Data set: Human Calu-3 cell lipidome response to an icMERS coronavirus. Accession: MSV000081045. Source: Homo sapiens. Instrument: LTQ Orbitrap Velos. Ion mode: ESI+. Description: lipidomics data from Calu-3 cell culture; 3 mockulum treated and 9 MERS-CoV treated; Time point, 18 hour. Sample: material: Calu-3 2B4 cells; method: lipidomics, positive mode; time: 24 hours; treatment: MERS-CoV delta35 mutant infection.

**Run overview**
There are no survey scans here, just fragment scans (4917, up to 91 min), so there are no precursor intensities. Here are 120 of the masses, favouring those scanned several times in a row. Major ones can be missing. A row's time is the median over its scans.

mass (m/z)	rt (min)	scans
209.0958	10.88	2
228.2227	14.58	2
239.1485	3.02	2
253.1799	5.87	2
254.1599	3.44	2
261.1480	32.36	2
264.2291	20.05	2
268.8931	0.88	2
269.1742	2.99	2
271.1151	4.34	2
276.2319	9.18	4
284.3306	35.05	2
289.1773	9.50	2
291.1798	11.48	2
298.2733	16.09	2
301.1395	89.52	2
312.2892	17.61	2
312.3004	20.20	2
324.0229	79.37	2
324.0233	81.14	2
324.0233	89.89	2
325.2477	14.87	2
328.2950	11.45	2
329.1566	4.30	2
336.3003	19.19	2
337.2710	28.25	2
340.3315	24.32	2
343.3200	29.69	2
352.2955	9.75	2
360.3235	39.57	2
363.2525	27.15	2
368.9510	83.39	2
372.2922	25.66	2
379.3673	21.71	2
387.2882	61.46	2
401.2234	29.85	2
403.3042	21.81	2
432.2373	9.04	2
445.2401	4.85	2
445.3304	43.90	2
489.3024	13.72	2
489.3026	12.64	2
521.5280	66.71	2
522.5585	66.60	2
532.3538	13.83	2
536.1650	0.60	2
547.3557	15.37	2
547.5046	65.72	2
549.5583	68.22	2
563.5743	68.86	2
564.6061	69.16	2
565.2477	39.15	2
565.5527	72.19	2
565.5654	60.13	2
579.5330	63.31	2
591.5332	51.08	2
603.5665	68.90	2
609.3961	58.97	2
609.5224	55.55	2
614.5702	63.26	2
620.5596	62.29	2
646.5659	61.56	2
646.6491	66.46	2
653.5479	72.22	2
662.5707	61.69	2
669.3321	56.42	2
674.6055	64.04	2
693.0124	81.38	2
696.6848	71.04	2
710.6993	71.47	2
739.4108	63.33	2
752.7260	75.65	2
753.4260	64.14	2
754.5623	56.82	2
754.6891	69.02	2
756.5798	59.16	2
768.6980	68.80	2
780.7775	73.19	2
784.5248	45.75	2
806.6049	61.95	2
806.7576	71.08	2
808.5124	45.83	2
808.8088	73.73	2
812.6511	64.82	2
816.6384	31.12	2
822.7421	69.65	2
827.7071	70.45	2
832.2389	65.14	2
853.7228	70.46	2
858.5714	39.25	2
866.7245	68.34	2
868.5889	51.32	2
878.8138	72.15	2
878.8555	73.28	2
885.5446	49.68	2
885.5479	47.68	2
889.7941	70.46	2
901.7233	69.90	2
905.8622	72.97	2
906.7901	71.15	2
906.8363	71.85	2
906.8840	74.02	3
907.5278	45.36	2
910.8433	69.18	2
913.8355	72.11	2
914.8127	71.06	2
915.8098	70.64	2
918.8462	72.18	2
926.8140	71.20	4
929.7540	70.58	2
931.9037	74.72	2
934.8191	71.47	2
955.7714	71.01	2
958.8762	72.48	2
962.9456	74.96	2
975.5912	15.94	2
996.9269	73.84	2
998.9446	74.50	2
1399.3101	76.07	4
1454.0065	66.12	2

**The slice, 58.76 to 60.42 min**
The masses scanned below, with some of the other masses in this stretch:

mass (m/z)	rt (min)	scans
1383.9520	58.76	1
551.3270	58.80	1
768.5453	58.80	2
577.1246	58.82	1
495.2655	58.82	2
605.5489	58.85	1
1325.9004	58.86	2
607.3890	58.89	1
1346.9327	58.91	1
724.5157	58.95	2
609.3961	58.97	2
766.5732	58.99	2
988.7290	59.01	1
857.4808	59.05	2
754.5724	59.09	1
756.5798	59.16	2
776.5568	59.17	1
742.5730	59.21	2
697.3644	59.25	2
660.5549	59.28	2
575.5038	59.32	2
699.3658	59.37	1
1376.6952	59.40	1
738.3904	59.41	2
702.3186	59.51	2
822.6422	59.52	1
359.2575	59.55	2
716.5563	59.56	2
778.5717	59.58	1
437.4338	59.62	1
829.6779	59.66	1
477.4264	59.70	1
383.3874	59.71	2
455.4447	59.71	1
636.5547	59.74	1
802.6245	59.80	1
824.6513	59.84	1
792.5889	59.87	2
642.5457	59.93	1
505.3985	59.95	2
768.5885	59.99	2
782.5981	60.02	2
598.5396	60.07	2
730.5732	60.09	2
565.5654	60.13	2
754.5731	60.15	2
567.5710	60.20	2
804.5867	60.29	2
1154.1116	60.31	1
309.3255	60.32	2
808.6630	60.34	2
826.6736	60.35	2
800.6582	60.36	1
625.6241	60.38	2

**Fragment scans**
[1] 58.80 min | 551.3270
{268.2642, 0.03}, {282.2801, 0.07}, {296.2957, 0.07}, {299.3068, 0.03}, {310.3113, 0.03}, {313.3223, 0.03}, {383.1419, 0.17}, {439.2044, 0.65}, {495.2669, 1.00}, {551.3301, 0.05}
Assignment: Neutral losses: C4H8 to 495.2669. Assigned product ions: 495.2669 C30H40O4P+, 439.2044 C26H32O4P+, 383.1419 C22H24O4P+. Tentatively bis(2,4-ditert-butylphenyl) phenyl phosphate, CC(C)(C)c1ccc(OP(=O)(Oc2ccccc2)Oc2ccc(C(C)(C)C)cc2C(C)(C)C)c(C(C)(C)C)c1 (C34H47O4P, [M+H]+). Estimated probability 0.53.
Ranked candidates for C34H47O4P [M+H]+:
- 53% bis(2,4-ditert-butylphenyl) phenyl phosphate, CC(C)(C)c1ccc(OP(=O)(Oc2ccccc2)Oc2ccc(C(C)(C)C)cc2C(C)(C)C)c(C(C)(C)C)c1
- 47% none of these

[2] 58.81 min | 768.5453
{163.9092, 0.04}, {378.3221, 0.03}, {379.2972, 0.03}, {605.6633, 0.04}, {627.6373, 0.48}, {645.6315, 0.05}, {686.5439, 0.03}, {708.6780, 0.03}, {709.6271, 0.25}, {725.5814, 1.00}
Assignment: Ion formula C41H80NNaO8P+; adduct and structure open. A better scan would help confirm this.

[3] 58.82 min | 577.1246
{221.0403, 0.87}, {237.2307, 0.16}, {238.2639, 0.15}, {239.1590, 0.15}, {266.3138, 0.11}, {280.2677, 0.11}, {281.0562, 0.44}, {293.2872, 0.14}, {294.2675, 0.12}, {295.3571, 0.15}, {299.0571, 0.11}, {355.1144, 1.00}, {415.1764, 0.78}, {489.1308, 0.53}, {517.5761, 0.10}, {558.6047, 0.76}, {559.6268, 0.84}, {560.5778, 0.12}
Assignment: Likely siloxane background ion. A better scan would help confirm this. Estimated probability 0.93.

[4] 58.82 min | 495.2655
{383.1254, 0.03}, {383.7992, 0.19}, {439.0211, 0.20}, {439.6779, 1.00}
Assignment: Ion formula C30H40O4P+; adduct and structure open. A better scan would help confirm this. Much of the strong signal is not assigned to this ion.

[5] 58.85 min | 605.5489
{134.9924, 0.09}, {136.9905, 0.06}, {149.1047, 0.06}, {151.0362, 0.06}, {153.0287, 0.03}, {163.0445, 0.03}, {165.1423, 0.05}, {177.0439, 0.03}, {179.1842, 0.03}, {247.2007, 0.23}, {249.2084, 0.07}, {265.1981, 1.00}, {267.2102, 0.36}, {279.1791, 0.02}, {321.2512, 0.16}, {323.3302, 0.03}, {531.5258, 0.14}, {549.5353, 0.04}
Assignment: Ion formula C39H73O4+; adduct and structure open. A better scan would help confirm this. Much of the strong signal is not assigned to this ion.

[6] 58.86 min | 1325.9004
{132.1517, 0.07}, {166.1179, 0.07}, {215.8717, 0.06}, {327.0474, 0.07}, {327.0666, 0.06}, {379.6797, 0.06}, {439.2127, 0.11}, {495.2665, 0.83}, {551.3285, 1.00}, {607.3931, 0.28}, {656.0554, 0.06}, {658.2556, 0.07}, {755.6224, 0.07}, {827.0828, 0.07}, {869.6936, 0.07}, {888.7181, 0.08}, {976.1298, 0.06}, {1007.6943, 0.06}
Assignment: Ion formula C84H127O8P2+; adduct and structure open. Another ion of the same compound would help confirm this. Much of the strong signal is not assigned to this ion.

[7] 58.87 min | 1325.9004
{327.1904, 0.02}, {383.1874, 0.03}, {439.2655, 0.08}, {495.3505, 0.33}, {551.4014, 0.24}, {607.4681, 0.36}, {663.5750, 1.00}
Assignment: Ion formula probably C84H127O8P2+. Another ion of the same compound would help confirm this. Much of the strong signal is not assigned to this ion.

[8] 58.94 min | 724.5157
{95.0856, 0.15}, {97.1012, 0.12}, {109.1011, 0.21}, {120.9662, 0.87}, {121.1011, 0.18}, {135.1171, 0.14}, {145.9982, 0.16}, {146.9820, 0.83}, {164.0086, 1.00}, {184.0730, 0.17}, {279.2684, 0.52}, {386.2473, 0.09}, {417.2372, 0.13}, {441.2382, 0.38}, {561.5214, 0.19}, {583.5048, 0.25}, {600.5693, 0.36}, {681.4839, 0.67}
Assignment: Small ions: 135.1171 C10H15+, 121.1011 C9H13+, 109.1011 C8H13+, 97.1012 C7H13+, 95.0856 C7H11+. No confident formula. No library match.

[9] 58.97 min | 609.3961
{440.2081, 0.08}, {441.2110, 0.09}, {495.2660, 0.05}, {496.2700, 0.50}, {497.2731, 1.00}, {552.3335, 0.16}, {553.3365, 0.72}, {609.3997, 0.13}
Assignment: Neutral losses: C4H8 to 553.3365. Ion formula probably C38H56O4P+. What was isolated is the M+2 isotope of that ion.

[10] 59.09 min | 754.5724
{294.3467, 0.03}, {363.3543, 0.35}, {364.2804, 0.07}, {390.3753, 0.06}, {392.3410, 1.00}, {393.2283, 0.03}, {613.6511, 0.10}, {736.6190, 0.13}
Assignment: Ion formula C43H81NO7P+; adduct and structure open. A better scan would help confirm this. Estimated probability 0.90.

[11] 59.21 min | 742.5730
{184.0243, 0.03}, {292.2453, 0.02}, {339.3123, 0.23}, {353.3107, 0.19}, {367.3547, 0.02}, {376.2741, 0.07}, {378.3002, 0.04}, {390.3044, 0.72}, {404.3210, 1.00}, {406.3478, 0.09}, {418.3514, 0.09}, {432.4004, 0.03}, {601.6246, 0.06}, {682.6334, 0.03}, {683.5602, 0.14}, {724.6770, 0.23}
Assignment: Ion formula probably C42H81NO7P+. Estimated probability 0.65.

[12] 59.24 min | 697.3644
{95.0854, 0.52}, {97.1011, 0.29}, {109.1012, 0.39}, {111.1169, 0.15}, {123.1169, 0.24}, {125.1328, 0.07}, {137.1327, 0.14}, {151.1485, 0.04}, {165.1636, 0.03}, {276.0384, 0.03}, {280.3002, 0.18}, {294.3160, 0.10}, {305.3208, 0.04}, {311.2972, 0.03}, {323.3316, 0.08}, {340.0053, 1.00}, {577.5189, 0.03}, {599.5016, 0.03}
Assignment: Small ions: 123.1169 C9H15+, 111.1169 C8H15+, 109.1012 C8H13+, 97.1011 C7H13+, 95.0854 C7H11+. No confident formula. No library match.

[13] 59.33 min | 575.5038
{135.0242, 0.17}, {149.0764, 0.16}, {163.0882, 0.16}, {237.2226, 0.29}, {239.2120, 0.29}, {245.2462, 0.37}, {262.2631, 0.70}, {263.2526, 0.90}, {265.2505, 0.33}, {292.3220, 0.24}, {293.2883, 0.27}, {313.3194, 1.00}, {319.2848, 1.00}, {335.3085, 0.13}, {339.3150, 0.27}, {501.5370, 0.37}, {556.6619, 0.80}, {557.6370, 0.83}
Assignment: Ion formula C37H67O4+; adduct and structure open. A better scan would help confirm this. Much of the strong signal is not assigned to this ion.

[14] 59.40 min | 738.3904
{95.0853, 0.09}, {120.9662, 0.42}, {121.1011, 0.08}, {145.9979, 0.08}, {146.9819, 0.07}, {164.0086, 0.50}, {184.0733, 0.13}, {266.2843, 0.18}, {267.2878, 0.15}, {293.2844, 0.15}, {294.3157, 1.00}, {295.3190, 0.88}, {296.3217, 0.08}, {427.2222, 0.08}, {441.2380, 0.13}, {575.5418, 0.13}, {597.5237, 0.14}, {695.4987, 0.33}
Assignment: Small ions: 121.1011 C9H13+, 95.0853 C7H11+. No confident formula. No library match.

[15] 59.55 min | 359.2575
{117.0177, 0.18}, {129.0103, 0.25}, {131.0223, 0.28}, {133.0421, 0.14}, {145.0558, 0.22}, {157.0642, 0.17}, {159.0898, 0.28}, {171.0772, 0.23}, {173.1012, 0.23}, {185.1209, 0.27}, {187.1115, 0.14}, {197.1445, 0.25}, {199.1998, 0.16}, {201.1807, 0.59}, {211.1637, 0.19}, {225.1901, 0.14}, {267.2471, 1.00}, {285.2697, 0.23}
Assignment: Fragments: 187.1115 C13H15O+, 157.0642 C11H9O+. Ion formula probably C23H35O3+. Much of the strong signal is not assigned to this ion.

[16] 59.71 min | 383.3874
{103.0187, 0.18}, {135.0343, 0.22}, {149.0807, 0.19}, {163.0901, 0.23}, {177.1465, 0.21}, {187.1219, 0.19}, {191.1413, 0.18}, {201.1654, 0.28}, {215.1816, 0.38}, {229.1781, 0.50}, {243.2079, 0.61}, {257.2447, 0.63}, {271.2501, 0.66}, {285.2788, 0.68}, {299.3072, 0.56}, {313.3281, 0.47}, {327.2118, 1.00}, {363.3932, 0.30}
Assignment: Ion formula probably C25H51O2+. Much of the strong signal is not assigned to this ion.

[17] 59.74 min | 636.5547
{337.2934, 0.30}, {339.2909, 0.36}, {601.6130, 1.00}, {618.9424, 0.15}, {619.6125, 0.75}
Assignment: Ion formula probably C39H74NO5+. A better scan would help confirm this. Much of the strong signal is not assigned to this ion.

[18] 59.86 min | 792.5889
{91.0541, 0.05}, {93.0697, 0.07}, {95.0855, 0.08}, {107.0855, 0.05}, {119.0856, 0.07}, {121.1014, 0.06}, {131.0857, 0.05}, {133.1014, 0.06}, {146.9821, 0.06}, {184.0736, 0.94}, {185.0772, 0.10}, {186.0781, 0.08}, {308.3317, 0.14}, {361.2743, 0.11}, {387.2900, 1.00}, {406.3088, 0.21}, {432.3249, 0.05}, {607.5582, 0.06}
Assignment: Ion formula probably C46H83NO7P+. Estimated probability 0.80.

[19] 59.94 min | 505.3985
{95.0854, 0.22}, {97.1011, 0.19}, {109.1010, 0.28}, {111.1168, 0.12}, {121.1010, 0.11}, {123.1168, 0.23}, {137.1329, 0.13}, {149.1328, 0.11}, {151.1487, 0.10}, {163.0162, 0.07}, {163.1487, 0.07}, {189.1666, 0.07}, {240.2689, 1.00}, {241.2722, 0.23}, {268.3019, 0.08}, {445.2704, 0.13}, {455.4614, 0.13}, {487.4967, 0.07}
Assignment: Ion formula probably C30H53N2O4+. A better scan would help confirm this. Estimated probability 0.73.

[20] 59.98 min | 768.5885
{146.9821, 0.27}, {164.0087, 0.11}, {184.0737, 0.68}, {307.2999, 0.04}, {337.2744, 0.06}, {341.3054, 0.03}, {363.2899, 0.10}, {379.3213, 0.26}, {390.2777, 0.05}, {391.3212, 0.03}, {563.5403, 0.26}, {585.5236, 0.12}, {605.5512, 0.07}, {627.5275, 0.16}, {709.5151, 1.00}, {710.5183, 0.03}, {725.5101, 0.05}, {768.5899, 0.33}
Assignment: Tentatively the lipid PC 36:2 (C44H84NO8P, [M+H-H2O]+). A better scan would help confirm this. Estimated probability 0.66.

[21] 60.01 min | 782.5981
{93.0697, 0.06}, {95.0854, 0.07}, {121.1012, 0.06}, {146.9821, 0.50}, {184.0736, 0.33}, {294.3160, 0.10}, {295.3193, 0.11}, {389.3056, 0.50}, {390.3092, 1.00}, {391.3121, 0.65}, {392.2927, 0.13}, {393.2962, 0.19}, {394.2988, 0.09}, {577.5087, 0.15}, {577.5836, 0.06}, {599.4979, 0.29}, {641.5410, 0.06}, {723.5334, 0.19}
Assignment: Small ions: 121.1012 C9H13+, 95.0854 C7H11+, 93.0697 C7H9+. No confident formula. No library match.

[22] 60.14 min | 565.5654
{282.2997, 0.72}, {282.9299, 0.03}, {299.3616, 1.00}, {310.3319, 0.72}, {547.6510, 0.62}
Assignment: Ion formula C36H73N2O2+; adduct and structure open. A better scan would help confirm this. Much of the strong signal is not assigned to this ion.

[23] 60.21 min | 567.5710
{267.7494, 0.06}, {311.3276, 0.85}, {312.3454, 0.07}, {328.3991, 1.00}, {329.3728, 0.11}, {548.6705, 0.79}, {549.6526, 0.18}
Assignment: Ion formula probably C36H73N2O2+. What was isolated is the M+2 isotope of that ion.

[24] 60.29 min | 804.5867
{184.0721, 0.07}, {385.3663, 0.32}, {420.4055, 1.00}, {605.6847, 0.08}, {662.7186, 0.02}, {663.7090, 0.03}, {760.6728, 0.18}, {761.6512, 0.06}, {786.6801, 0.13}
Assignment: Ion formula C47H83NO7P+; adduct and structure open. A better scan would help confirm this. Much of the strong signal is not assigned to this ion.

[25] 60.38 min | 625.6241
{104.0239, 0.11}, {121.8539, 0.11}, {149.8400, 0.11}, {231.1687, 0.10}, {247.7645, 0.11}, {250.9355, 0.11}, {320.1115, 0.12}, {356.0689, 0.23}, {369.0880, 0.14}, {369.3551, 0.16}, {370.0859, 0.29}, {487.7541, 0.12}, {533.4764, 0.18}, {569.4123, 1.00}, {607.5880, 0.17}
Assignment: Likely inorganic or metal-containing ion. A better scan would help confirm this. Estimated probability 0.78.

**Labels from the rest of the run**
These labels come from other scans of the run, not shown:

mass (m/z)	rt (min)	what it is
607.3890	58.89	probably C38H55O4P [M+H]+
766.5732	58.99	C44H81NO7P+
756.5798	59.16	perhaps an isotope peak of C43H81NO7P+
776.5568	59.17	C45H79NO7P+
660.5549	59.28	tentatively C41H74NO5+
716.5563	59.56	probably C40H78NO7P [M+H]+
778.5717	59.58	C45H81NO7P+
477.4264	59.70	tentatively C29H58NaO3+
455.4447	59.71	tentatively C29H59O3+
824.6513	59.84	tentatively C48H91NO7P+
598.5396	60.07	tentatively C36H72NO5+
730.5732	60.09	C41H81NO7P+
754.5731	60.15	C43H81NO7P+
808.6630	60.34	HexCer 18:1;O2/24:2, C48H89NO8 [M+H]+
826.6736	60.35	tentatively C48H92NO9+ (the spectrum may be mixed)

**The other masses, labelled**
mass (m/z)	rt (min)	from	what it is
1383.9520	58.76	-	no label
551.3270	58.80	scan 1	tentatively bis(2,4-ditert-butylphenyl) phenyl phosphate, C34H47O4P [M+H]+, usually a lab contaminant
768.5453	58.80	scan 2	probably C41H80NNaO8P+
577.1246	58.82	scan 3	probably a siloxane background ion
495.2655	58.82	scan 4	probably C30H40O4P+ (the spectrum may be mixed)
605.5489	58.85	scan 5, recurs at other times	probably C39H73O4+ (the spectrum may be mixed) (perhaps background, or a peak's tail)
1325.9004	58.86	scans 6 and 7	probably C84H127O8P2+ (the spectrum may be mixed)
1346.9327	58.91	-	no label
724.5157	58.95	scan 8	no label
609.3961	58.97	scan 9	perhaps an isotope peak of C38H56O4P+
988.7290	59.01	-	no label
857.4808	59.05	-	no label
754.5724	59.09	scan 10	probably C43H81NO7P+
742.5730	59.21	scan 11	tentatively C42H81NO7P+
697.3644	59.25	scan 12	no label
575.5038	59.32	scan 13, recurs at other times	probably C37H67O4+ (the spectrum may be mixed) (perhaps background, or a peak's tail)
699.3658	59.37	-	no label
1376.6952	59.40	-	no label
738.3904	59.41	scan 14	no label
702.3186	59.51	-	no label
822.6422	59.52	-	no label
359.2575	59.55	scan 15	tentatively C23H35O3+ (the spectrum may be mixed)
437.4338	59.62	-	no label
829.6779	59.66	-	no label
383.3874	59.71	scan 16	tentatively C25H51O2+ (the spectrum may be mixed)
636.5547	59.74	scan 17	tentatively C39H74NO5+ (the spectrum may be mixed)
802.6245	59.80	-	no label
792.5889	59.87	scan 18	tentatively C46H83NO7P+
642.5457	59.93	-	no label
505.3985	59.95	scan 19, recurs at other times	tentatively C30H53N2O4+ (perhaps background, or a peak's tail)
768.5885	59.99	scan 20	tentatively PC 36:2, C44H84NO8P [M+H-H2O]+
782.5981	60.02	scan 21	no label
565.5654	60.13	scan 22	probably C36H73N2O2+ (the spectrum may be mixed)
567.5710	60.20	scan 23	perhaps an isotope peak of C36H73N2O2+
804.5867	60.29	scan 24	probably C47H83NO7P+ (the spectrum may be mixed)
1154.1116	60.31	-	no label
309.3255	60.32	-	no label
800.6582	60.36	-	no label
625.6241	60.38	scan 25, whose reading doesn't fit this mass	no label